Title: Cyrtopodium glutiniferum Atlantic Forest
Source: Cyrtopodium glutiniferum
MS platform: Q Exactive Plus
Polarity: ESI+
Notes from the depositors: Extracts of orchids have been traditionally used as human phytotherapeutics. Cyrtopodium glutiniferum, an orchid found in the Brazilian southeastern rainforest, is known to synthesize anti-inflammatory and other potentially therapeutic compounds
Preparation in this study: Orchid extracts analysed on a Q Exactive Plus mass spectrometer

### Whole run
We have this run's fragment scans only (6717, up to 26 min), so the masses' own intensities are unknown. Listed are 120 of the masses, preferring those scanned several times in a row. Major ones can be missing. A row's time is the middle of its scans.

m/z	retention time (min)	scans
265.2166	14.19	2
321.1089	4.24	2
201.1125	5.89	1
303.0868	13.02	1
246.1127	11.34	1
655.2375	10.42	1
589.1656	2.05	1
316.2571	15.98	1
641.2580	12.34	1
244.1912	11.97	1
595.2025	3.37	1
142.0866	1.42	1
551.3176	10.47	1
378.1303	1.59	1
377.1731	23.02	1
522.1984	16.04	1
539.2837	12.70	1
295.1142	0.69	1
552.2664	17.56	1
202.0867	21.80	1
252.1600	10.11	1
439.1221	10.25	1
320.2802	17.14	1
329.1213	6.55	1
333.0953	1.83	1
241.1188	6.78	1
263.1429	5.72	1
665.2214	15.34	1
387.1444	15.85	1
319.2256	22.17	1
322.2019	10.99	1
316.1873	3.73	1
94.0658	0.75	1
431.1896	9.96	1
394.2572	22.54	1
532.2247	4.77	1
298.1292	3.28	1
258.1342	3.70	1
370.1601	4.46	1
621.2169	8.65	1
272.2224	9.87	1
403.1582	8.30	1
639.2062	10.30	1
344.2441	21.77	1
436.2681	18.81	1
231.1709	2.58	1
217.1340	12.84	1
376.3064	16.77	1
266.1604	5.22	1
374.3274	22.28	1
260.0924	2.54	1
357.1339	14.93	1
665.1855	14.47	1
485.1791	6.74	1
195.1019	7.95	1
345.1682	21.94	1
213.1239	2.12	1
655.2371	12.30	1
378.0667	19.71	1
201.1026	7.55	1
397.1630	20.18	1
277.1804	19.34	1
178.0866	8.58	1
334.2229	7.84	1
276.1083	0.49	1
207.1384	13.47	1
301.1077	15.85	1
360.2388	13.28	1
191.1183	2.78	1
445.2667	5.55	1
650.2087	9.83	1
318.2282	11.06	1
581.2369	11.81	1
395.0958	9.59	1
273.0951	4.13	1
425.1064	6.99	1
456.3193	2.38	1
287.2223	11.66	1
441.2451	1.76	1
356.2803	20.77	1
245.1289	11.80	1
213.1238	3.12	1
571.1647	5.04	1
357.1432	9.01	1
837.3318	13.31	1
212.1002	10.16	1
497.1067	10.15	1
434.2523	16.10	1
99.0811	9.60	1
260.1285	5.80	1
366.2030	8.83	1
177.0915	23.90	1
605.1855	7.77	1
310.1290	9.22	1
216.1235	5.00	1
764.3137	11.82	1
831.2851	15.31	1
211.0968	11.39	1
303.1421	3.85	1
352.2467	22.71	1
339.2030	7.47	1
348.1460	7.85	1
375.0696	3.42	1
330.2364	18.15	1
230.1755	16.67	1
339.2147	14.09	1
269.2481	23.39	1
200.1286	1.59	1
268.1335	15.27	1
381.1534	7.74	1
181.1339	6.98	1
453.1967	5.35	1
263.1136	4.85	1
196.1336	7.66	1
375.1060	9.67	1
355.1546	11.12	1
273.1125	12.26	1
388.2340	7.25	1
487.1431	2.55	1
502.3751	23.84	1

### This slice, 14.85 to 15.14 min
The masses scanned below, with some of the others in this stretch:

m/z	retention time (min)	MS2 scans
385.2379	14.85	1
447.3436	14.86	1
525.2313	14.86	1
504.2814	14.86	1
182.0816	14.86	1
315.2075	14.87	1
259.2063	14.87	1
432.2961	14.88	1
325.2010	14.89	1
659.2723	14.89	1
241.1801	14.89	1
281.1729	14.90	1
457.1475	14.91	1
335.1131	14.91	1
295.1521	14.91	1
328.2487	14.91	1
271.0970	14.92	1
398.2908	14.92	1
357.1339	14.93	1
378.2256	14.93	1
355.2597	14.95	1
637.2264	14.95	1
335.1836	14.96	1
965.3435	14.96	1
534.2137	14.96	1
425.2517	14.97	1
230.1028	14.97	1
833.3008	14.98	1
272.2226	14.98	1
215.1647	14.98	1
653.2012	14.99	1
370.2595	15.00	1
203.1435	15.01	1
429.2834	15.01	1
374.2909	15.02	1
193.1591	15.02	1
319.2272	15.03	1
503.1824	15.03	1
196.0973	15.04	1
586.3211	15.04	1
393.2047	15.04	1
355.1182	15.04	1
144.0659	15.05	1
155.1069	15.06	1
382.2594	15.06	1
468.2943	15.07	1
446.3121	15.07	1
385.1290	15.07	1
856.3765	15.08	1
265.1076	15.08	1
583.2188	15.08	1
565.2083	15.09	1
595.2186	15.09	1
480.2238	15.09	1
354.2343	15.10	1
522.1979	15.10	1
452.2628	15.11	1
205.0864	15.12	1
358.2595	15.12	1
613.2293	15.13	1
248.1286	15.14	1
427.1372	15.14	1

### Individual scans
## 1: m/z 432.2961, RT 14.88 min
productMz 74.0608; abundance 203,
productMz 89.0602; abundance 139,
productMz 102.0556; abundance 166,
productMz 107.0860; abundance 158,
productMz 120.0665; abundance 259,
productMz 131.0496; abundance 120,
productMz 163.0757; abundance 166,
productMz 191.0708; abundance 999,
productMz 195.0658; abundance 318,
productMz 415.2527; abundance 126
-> C22H42NO7+; most likely C22H41NO7 as [M+H]+. No structure assigned. A better scan would help confirm this.
Peak formulas, by exact mass: 195.0658 C10H11O4+ | 191.0708 C11H11O3+ | 163.0757 C10H11O2+ | 131.0496 C9H7O+ | 120.0665 C4H10NO3+ | 107.0860 C8H11+ | 102.0556 C4H8NO2+ | 89.0602 C4H9O2+ | 74.0608 C3H8NO+

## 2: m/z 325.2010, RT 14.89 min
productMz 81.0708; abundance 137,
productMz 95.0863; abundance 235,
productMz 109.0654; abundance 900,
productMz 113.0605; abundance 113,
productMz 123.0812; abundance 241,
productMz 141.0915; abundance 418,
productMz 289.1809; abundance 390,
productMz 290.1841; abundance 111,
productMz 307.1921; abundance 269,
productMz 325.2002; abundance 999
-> Neutral losses: H2O to 307.1921, 2 H2O to 289.1809. Ranked ion formulas (unconfirmed): C18H29O5+ 0.87. Under C18H29O5+: fragment formulas: 307.1921 C18H27O4+, 289.1809 C18H25O3+, 141.0915 C8H13O2+, 123.0812 C8H11O+, 113.0605 C6H9O2+, 109.0654 C7H9O+, 95.0863 C7H11+, 81.0708 C6H9+. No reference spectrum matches. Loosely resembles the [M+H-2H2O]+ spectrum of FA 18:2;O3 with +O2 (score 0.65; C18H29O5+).

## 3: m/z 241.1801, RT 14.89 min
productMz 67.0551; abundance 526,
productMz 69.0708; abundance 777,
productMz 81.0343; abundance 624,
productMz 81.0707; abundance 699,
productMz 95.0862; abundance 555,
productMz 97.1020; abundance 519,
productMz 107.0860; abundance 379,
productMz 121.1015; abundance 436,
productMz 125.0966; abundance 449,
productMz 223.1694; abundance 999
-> Composition C14H25O3+; not identified further.
Peak formulas, by exact mass: 125.0966 C8H13O+ | 121.1015 C9H13+ | 107.0860 C8H11+ | 97.1020 C7H13+ | 95.0862 C7H11+ | 81.0707 C6H9+ | 81.0343 C5H5O+ | 69.0708 C5H9+ | 67.0551 C5H7+

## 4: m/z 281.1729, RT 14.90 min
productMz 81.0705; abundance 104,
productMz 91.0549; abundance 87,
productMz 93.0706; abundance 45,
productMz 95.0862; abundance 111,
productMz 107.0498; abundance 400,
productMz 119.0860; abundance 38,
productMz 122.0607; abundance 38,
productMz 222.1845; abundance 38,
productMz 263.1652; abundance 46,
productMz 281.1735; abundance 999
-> Ion formula probably C14H26NaO4+. The call may need more than this one scan.
Peak formulas, by exact mass: 281.1735 C14H26NaO4+ precursor | 119.0860 C9H11+ | 107.0498 C7H7O+ | 95.0862 C7H11+ | 93.0706 C7H9+ | 91.0549 C7H7+ | 81.0705 C6H9+

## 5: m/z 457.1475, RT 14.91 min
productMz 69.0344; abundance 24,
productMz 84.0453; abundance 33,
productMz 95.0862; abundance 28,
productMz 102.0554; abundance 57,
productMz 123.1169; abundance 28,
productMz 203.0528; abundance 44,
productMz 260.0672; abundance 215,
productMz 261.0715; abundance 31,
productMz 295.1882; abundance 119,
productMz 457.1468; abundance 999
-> Low-mass fragments fit 102.0554 C4H8NO2+, 95.0862 C7H11+, 84.0453 C4H6NO+, 69.0344 C4H5O+. Commonly read as 84.0453 (glutamate or glutamine fragment), though other structures fit. No formula scored well. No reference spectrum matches.

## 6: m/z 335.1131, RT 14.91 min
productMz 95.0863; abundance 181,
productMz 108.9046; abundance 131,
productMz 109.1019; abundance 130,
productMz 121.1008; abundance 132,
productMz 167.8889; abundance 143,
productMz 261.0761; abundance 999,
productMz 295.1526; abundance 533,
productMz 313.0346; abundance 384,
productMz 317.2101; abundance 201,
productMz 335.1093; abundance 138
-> Composition C17H19O7+; not identified further. A better scan would help confirm this.

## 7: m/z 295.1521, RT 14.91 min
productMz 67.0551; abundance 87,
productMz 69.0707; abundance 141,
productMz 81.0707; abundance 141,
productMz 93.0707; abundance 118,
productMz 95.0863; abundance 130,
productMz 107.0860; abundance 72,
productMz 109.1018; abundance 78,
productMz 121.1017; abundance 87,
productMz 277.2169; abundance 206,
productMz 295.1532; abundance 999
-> Ion formula probably C14H24NaO5+.
Peak formulas, by exact mass: 295.1532 C14H24NaO5+ precursor | 121.1017 C9H13+ | 109.1018 C8H13+ | 107.0860 C8H11+ | 95.0863 C7H11+ | 93.0707 C7H9+ | 81.0707 C6H9+ | 69.0707 C5H9+ | 67.0551 C5H7+

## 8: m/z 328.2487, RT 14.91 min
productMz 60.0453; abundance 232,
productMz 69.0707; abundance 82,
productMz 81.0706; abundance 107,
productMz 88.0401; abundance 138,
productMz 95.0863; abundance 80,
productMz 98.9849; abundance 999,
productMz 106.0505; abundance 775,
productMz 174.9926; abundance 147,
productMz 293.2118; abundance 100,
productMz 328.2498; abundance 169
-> C18H34NO4+; most likely C18H33NO4 as [M+H]+. No structure assigned.
Peak formulas, by exact mass: 328.2498 C18H34NO4+ precursor | 293.2118 C18H29O3+ | 106.0505 C3H8NO3+ | 95.0863 C7H11+ | 88.0401 C3H6NO2+ | 81.0706 C6H9+ | 69.0707 C5H9+ | 60.0453 C2H6NO+

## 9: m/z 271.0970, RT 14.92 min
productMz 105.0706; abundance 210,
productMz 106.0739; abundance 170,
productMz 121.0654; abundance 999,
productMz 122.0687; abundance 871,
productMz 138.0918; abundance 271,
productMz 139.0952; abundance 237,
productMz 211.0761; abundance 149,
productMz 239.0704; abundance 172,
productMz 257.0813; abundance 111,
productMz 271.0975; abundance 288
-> C16H15O4+; most likely C16H14O4 as [M+H]+. No structure assigned.

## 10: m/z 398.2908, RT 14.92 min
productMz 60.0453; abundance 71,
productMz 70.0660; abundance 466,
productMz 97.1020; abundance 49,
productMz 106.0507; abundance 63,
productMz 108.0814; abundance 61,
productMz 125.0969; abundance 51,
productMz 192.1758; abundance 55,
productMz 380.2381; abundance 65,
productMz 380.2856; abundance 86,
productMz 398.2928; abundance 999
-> C22H40NO5+; most likely C22H39NO5 as [M+H]+. No structure assigned.
Peak formulas, by exact mass: 398.2928 C22H40NO5+ precursor | 192.1758 C13H22N+ | 125.0969 C8H13O+ | 108.0814 C7H10N+ | 106.0507 C3H8NO3+ | 97.1020 C7H13+ | 70.0660 C4H8N+ | 60.0453 C2H6NO+

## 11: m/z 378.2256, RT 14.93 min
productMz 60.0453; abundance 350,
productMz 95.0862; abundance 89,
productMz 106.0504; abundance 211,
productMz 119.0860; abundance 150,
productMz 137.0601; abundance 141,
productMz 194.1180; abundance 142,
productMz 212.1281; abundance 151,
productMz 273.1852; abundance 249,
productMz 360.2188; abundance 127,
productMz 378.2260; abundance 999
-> Ion formula probably C19H33NNaO5+. This ion alone may not settle the call.
Peak formulas, by exact mass: 378.2260 C19H33NNaO5+ precursor | 194.1180 C11H16NO2+ | 137.0601 C8H9O2+ | 119.0860 C9H11+ | 106.0504 C3H8NO3+ | 95.0862 C7H11+ | 60.0453 C2H6NO+

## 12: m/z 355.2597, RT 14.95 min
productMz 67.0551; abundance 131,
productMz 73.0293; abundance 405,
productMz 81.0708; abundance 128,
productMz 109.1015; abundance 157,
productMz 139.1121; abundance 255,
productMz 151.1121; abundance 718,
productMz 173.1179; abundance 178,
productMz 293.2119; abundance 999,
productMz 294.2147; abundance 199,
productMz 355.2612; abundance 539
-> Ion formula probably C19H35N2O4+.
Peak formulas, by exact mass: 355.2612 C19H35N2O4+ precursor | 293.2119 C18H29O3+ | 173.1179 C9H17O3+ | 151.1121 C10H15O+ | 139.1121 C9H15O+ | 109.1015 C8H13+ | 81.0708 C6H9+ | 73.0293 C3H5O2+ | 67.0551 C5H7+

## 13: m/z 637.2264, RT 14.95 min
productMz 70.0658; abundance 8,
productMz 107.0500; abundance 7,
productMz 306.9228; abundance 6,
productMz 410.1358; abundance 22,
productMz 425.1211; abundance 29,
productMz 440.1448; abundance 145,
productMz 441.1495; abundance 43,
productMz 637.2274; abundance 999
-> C32H38NaO12+; most likely C32H38O12 as [M+Na]+. No structure assigned.

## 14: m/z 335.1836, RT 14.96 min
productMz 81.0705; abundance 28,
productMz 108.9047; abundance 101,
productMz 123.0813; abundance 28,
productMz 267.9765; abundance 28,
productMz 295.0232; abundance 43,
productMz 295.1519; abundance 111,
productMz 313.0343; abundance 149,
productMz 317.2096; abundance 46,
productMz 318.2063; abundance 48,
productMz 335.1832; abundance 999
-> Ion formula probably C17H28NaO5+. The call may need more than this one scan.

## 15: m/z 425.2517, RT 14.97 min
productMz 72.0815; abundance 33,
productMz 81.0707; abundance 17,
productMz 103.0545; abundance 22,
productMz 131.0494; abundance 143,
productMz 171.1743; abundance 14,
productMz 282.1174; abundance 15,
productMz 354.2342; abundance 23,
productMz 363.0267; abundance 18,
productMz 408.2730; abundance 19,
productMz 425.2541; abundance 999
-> Low-mass fragments fit 131.0494 C9H7O+, 103.0545 C8H7+, 81.0707 C6H9+, 72.0815 C4H10N+. No formula scored well. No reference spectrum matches.

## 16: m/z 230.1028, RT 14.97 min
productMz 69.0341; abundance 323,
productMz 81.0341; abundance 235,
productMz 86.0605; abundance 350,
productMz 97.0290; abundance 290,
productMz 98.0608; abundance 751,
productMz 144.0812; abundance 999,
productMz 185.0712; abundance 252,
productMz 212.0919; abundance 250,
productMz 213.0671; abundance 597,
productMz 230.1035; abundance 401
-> Composition C10H16NO5+; not identified further.
Peak formulas, by exact mass: 230.1035 C10H16NO5+ precursor | 98.0608 C5H8NO+ | 97.0290 C5H5O2+ | 86.0605 C4H8NO+ | 81.0341 C5H5O+ | 69.0341 C4H5O+

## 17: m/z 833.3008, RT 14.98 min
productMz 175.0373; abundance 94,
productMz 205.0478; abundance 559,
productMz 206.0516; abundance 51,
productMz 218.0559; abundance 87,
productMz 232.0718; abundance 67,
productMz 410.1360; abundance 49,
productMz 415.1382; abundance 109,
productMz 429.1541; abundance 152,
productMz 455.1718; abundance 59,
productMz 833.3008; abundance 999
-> [M+Na]+ of C42H50O16; a weak lead is COc1cc(C(O)C(CO)Oc2c(OC)cc(C(O)C(CO)Oc3c(OC)cc(C4Oc5c(OC)cc(C=CCO)cc5C4CO)cc3OC)cc2OC)ccc1O or something close to it.
Possible structures for C42H50O16 [M+Na]+ (probability): COc1cc(C(O)C(CO)Oc2c(OC)cc(C(O)C(CO)Oc3c(OC)cc(C4Oc5c(OC)cc(C=CCO)cc5C4CO)cc3OC)cc2OC)ccc1O, p=0.31 | COc1cc(C(O)C(CO)Oc2c(OC)cc(C3OCC4C(c5cc(OC)c(OC(CO)C(O)c6ccc(O)c(OC)c6)c(OC)c5)OCC34)cc2OC)ccc1O, p=0.05 | Phyllostadimer A, COc1cc(C(O)C2COC(c3cc(OC)c(O)c(OC)c3)C(C3COC(C(O)c4ccc(O)c(OC)c4)COC3c3cc(OC)c(O)c(OC)c3)CO2)ccc1O, p=0.04 | COc1cc(C(O)C(CO)Oc2c(OC)cc(C3OCC4C(c5cc(OC)c(OC(CO)C(O)c6cccc(O)c6OC)c(OC)c5)OCC34)cc2OC)ccc1O, p=0.04 | something else, p=0.56
Peak formulas, by exact mass: 833.3008 C42H50NaO16+ precursor | 455.1718 C25H27O8+ | 429.1541 C21H26NaO8+ | 415.1382 C20H24NaO8+ | 232.0718 C11H13NaO4+• | 218.0559 C10H11NaO4+• | 205.0478 C9H10NaO4+ | 175.0373 C8H8NaO3+

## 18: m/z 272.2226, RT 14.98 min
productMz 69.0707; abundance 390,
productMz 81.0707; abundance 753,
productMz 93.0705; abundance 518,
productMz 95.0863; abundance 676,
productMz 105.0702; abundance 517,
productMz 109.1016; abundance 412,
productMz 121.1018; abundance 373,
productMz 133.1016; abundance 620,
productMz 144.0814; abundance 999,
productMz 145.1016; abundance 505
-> C15H30NO3+; most likely C15H26O3 as [M+NH4]+. No structure assigned.
Peak formulas, by exact mass: 145.1016 C11H13+ | 133.1016 C10H13+ | 121.1018 C9H13+ | 109.1016 C8H13+ | 105.0702 C8H9+ | 95.0863 C7H11+ | 93.0705 C7H9+ | 81.0707 C6H9+ | 69.0707 C5H9+

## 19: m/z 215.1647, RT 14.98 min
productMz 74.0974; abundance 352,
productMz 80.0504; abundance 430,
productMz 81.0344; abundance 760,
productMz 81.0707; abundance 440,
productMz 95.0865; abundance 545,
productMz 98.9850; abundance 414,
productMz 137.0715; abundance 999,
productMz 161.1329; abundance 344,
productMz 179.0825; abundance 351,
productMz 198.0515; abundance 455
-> Neutral losses: 3 H2O to 161.1329. Low-mass fragments fit 95.0865 C7H11+, 81.0707 C6H9+. No formula scored well. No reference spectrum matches.

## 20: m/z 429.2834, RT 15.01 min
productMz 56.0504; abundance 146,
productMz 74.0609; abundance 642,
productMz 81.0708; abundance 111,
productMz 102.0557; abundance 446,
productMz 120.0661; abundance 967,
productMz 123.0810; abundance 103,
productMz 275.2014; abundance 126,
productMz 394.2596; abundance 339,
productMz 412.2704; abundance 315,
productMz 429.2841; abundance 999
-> Low-mass fragments fit 123.0810 C8H11O+, 120.0661 C4H10NO3+, 102.0557 C4H8NO2+, 81.0708 C6H9+, 74.0609 C3H8NO+. No formula scored well. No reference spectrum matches.

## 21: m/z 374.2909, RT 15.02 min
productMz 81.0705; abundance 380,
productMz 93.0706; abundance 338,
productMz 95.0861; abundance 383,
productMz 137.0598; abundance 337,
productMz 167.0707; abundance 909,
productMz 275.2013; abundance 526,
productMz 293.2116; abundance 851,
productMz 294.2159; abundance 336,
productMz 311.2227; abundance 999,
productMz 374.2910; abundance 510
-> Ion formula probably C20H40NO5+.
Peak formulas, by exact mass: 374.2910 C20H40NO5+ precursor | 311.2227 C18H31O4+ | 275.2013 C18H27O2+ | 167.0707 C9H11O3+ | 137.0598 C8H9O2+ | 95.0861 C7H11+ | 93.0706 C7H9+ | 81.0705 C6H9+

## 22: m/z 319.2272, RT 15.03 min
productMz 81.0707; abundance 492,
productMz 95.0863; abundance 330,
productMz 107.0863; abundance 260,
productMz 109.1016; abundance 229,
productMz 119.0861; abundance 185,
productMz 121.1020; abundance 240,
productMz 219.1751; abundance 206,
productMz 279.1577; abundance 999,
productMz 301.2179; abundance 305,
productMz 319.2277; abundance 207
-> Composition C20H31O3+; not identified further.
Peak formulas, by exact mass: 319.2277 C20H31O3+ precursor | 301.2179 C20H29O2+ | 219.1751 C15H23O+ | 121.1020 C9H13+ | 119.0861 C9H11+ | 109.1016 C8H13+ | 107.0863 C8H11+ | 95.0863 C7H11+ | 81.0707 C6H9+

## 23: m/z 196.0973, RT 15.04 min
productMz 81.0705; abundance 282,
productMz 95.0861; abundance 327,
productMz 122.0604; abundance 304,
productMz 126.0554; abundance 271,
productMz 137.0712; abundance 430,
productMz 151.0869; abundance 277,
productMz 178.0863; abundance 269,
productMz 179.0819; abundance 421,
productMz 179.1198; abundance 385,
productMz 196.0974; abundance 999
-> Composition C10H14NO3+; not identified further. This ion alone may not settle the call.
Peak formulas, by exact mass: 196.0974 C10H14NO3+ precursor | 95.0861 C7H11+ | 81.0705 C6H9+

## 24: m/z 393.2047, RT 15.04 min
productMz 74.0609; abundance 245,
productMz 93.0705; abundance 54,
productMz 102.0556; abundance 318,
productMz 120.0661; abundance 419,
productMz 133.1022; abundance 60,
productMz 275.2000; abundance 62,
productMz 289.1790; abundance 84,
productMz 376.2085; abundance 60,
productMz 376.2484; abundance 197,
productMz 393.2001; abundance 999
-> Low-mass fragments fit 133.1022 C10H13+, 120.0661 C4H10NO3+, 102.0556 C4H8NO2+, 93.0705 C7H9+, 74.0609 C3H8NO+. No formula scored well. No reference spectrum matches.

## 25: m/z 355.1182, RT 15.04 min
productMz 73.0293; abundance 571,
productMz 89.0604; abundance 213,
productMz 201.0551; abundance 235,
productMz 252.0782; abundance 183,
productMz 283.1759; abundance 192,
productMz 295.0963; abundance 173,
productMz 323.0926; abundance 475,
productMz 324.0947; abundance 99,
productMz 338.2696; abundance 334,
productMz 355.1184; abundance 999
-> Ion formula probably C20H19O6+.
Peak formulas, by exact mass: 355.1184 C20H19O6+ precursor | 323.0926 C19H15O5+ | 201.0551 C12H9O3+ | 89.0604 C4H9O2+ | 73.0293 C3H5O2+

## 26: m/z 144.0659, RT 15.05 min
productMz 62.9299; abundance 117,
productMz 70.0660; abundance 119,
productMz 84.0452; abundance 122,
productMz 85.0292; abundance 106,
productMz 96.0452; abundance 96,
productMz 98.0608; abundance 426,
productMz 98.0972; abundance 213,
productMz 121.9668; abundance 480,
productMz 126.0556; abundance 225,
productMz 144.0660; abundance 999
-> Composition C6H10NO3+; not identified further.
Peak formulas, by exact mass: 144.0660 C6H10NO3+ precursor | 126.0556 C6H8NO2+ | 98.0608 C5H8NO+ | 96.0452 C5H6NO+ | 85.0292 C4H5O2+ | 84.0452 C4H6NO+ | 70.0660 C4H8N+

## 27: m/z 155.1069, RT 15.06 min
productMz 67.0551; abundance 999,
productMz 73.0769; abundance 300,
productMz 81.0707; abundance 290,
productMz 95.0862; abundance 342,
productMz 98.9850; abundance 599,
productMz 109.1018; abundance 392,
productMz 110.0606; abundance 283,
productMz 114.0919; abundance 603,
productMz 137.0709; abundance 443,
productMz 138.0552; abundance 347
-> Neutral losses: CH2O2 to 109.1018, C2H4O2 to 95.0862. Low-mass fragments fit 114.0919 C6H12NO+, 110.0606 C6H8NO+, 109.1018 C8H13+, 95.0862 C7H11+, 81.0707 C6H9+. No formula scored well. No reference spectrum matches.

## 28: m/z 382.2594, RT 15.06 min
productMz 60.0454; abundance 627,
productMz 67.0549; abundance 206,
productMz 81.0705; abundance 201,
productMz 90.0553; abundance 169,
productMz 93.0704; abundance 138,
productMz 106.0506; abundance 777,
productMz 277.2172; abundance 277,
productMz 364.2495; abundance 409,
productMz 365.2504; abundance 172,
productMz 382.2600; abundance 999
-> C21H36NO5+; most likely C21H35NO5 as [M+H]+. No structure assigned.
Peak formulas, by exact mass: 382.2600 C21H36NO5+ precursor | 364.2495 C21H34NO4+ | 277.2172 C18H29O2+ | 106.0506 C3H8NO3+ | 93.0704 C7H9+ | 90.0553 C3H8NO2+ | 81.0705 C6H9+ | 67.0549 C5H7+ | 60.0454 C2H6NO+

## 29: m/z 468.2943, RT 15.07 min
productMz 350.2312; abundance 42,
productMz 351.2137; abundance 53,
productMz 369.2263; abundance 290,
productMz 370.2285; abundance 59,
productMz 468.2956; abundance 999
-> C23H43NNaO7+; most likely C23H43NO7 as [M+Na]+. No structure assigned. This ion alone may not settle the call.
Peak formulas, by exact mass: 468.2956 C23H43NNaO7+ precursor | 369.2263 C18H34NaO6+ | 350.2312 C18H33NNaO4+

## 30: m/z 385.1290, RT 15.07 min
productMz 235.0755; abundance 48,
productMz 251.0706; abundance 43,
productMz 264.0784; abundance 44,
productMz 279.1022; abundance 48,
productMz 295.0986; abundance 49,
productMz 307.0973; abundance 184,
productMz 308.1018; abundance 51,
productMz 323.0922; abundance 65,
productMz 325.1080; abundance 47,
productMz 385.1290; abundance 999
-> Composition C21H21O7+; not identified further.

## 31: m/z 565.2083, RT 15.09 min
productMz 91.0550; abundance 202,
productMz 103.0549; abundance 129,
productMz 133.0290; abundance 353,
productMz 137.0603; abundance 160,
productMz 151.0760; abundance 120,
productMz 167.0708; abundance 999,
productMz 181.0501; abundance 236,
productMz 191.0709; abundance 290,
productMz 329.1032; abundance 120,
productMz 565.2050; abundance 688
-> Ranked ion formulas (unconfirmed): C31H33O10+ 0.84. If right, neutral C31H32O10, [M+H]+. Under C31H33O10+: fragment formulas: 329.1032 C18H17O6+, 191.0709 C11H11O3+, 181.0501 C9H9O4+, 167.0708 C9H11O3+, 151.0760 C9H11O2+, 137.0603 C8H9O2+, 133.0290 C8H5O2+, 103.0549 C8H7+, 91.0550 C7H7+. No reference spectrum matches.

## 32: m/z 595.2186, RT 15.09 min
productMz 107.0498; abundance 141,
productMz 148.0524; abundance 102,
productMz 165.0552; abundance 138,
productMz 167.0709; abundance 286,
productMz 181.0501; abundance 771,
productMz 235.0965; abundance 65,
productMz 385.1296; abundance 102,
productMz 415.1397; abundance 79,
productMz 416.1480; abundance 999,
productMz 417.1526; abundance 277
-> Ion formula probably C32H35O11+. This ion alone may not settle the call.
Peak formulas, by exact mass: 416.1480 C22H24O8+• | 385.1296 C21H21O7+ | 181.0501 C9H9O4+ | 167.0709 C9H11O3+ | 165.0552 C9H9O3+ | 148.0524 C9H8O2+• | 107.0498 C7H7O+

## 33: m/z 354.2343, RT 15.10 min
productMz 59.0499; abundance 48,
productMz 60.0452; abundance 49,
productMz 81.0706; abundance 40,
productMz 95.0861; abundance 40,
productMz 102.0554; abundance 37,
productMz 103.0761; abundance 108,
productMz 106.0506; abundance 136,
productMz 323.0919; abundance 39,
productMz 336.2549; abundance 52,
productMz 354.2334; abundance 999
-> Low-mass fragments fit 106.0506 C3H8NO3+, 103.0761 C5H11O2+, 102.0554 C4H8NO2+, 95.0861 C7H11+, 81.0706 C6H9+, 60.0452 C2H6NO+, 59.0499 C3H7O+. No formula scored well. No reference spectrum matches.

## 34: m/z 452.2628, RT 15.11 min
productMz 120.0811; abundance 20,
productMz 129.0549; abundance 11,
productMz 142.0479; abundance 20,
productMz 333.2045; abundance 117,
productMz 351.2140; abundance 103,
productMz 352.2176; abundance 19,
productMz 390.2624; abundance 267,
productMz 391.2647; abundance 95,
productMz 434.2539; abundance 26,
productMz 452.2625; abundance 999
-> C22H39NNaO7+; most likely C22H39NO7 as [M+Na]+. No structure assigned.

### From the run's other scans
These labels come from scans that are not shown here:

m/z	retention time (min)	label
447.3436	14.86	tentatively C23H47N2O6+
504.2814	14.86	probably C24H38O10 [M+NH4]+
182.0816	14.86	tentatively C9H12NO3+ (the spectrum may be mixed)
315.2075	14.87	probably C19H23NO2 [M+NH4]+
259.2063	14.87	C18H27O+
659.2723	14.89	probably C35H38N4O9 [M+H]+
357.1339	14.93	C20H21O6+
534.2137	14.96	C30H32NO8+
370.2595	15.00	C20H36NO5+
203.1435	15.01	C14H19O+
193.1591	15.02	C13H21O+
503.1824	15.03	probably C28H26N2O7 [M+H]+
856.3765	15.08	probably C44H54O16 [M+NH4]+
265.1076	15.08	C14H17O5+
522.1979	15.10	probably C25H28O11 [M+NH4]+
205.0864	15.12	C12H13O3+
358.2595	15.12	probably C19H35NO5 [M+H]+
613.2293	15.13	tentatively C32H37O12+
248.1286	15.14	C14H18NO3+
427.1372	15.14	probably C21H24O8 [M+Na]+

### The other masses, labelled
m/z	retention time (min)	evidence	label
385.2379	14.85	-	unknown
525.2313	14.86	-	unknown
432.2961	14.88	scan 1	probably C22H41NO7 [M+H]+
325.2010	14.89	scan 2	unknown
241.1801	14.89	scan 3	C14H25O3+
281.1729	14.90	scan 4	tentatively C14H26NaO4+
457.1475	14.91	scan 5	unknown
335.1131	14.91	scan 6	probably C17H19O7+
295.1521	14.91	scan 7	tentatively C14H24NaO5+
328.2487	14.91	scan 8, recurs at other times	probably C18H33NO4 [M+H]+ (perhaps background, or a peak's tail)
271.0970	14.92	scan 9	probably C16H14O4 [M+H]+
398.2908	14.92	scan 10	probably C22H39NO5 [M+H]+
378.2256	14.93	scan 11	tentatively C19H33NNaO5+
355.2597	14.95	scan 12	tentatively C19H35N2O4+
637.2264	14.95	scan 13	probably C32H38O12 [M+Na]+
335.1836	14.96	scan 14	tentatively C17H28NaO5+
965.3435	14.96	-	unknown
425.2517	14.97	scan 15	unknown
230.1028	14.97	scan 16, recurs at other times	C10H16NO5+ (perhaps background, or a peak's tail)
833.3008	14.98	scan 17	tentatively COc1cc(C(O)C(CO)Oc2c(OC)cc(C(O)C(CO)Oc3c(OC)cc(C4Oc5c(OC)cc(C=CCO)cc5C4CO)cc3OC)cc2OC)ccc1O or an isomer, C42H50O16 [M+Na]+
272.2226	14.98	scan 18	probably C15H26O3 [M+NH4]+
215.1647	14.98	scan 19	unknown
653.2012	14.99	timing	probably [M+K]+ of the molecule that gives 637.2264 (C32H38O12)
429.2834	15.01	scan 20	unknown
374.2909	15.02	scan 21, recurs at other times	tentatively C20H40NO5+ (perhaps background, or a peak's tail)
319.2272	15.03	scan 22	C20H31O3+
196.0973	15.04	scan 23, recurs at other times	probably C10H14NO3+ (perhaps background, or a peak's tail)
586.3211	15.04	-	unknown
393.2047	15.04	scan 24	unknown
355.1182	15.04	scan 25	tentatively C20H19O6+
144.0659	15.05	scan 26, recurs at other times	C6H10NO3+ (perhaps background, or a peak's tail)
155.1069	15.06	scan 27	unknown
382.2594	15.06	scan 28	probably C21H35NO5 [M+H]+
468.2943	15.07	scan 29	probably C23H43NO7 [M+Na]+
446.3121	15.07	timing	probably [M+H]+ of the molecule that gives 468.2943 (C23H43NO7)
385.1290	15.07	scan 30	probably C21H21O7+
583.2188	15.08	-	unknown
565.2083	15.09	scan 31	unknown
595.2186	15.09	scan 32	tentatively C32H35O11+
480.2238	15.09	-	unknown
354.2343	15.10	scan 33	unknown
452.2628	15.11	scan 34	probably C22H39NO7 [M+Na]+

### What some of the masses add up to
- At 14.95 min, 2 masses probably come from one molecule, C32H38O12: 637.2264 [M+Na]+ and 653.2012 [M+K]+.
- At 15.07 min, 2 masses probably come from one molecule, C23H43NO7: 468.2943 [M+Na]+ and 446.3121 [M+H]+.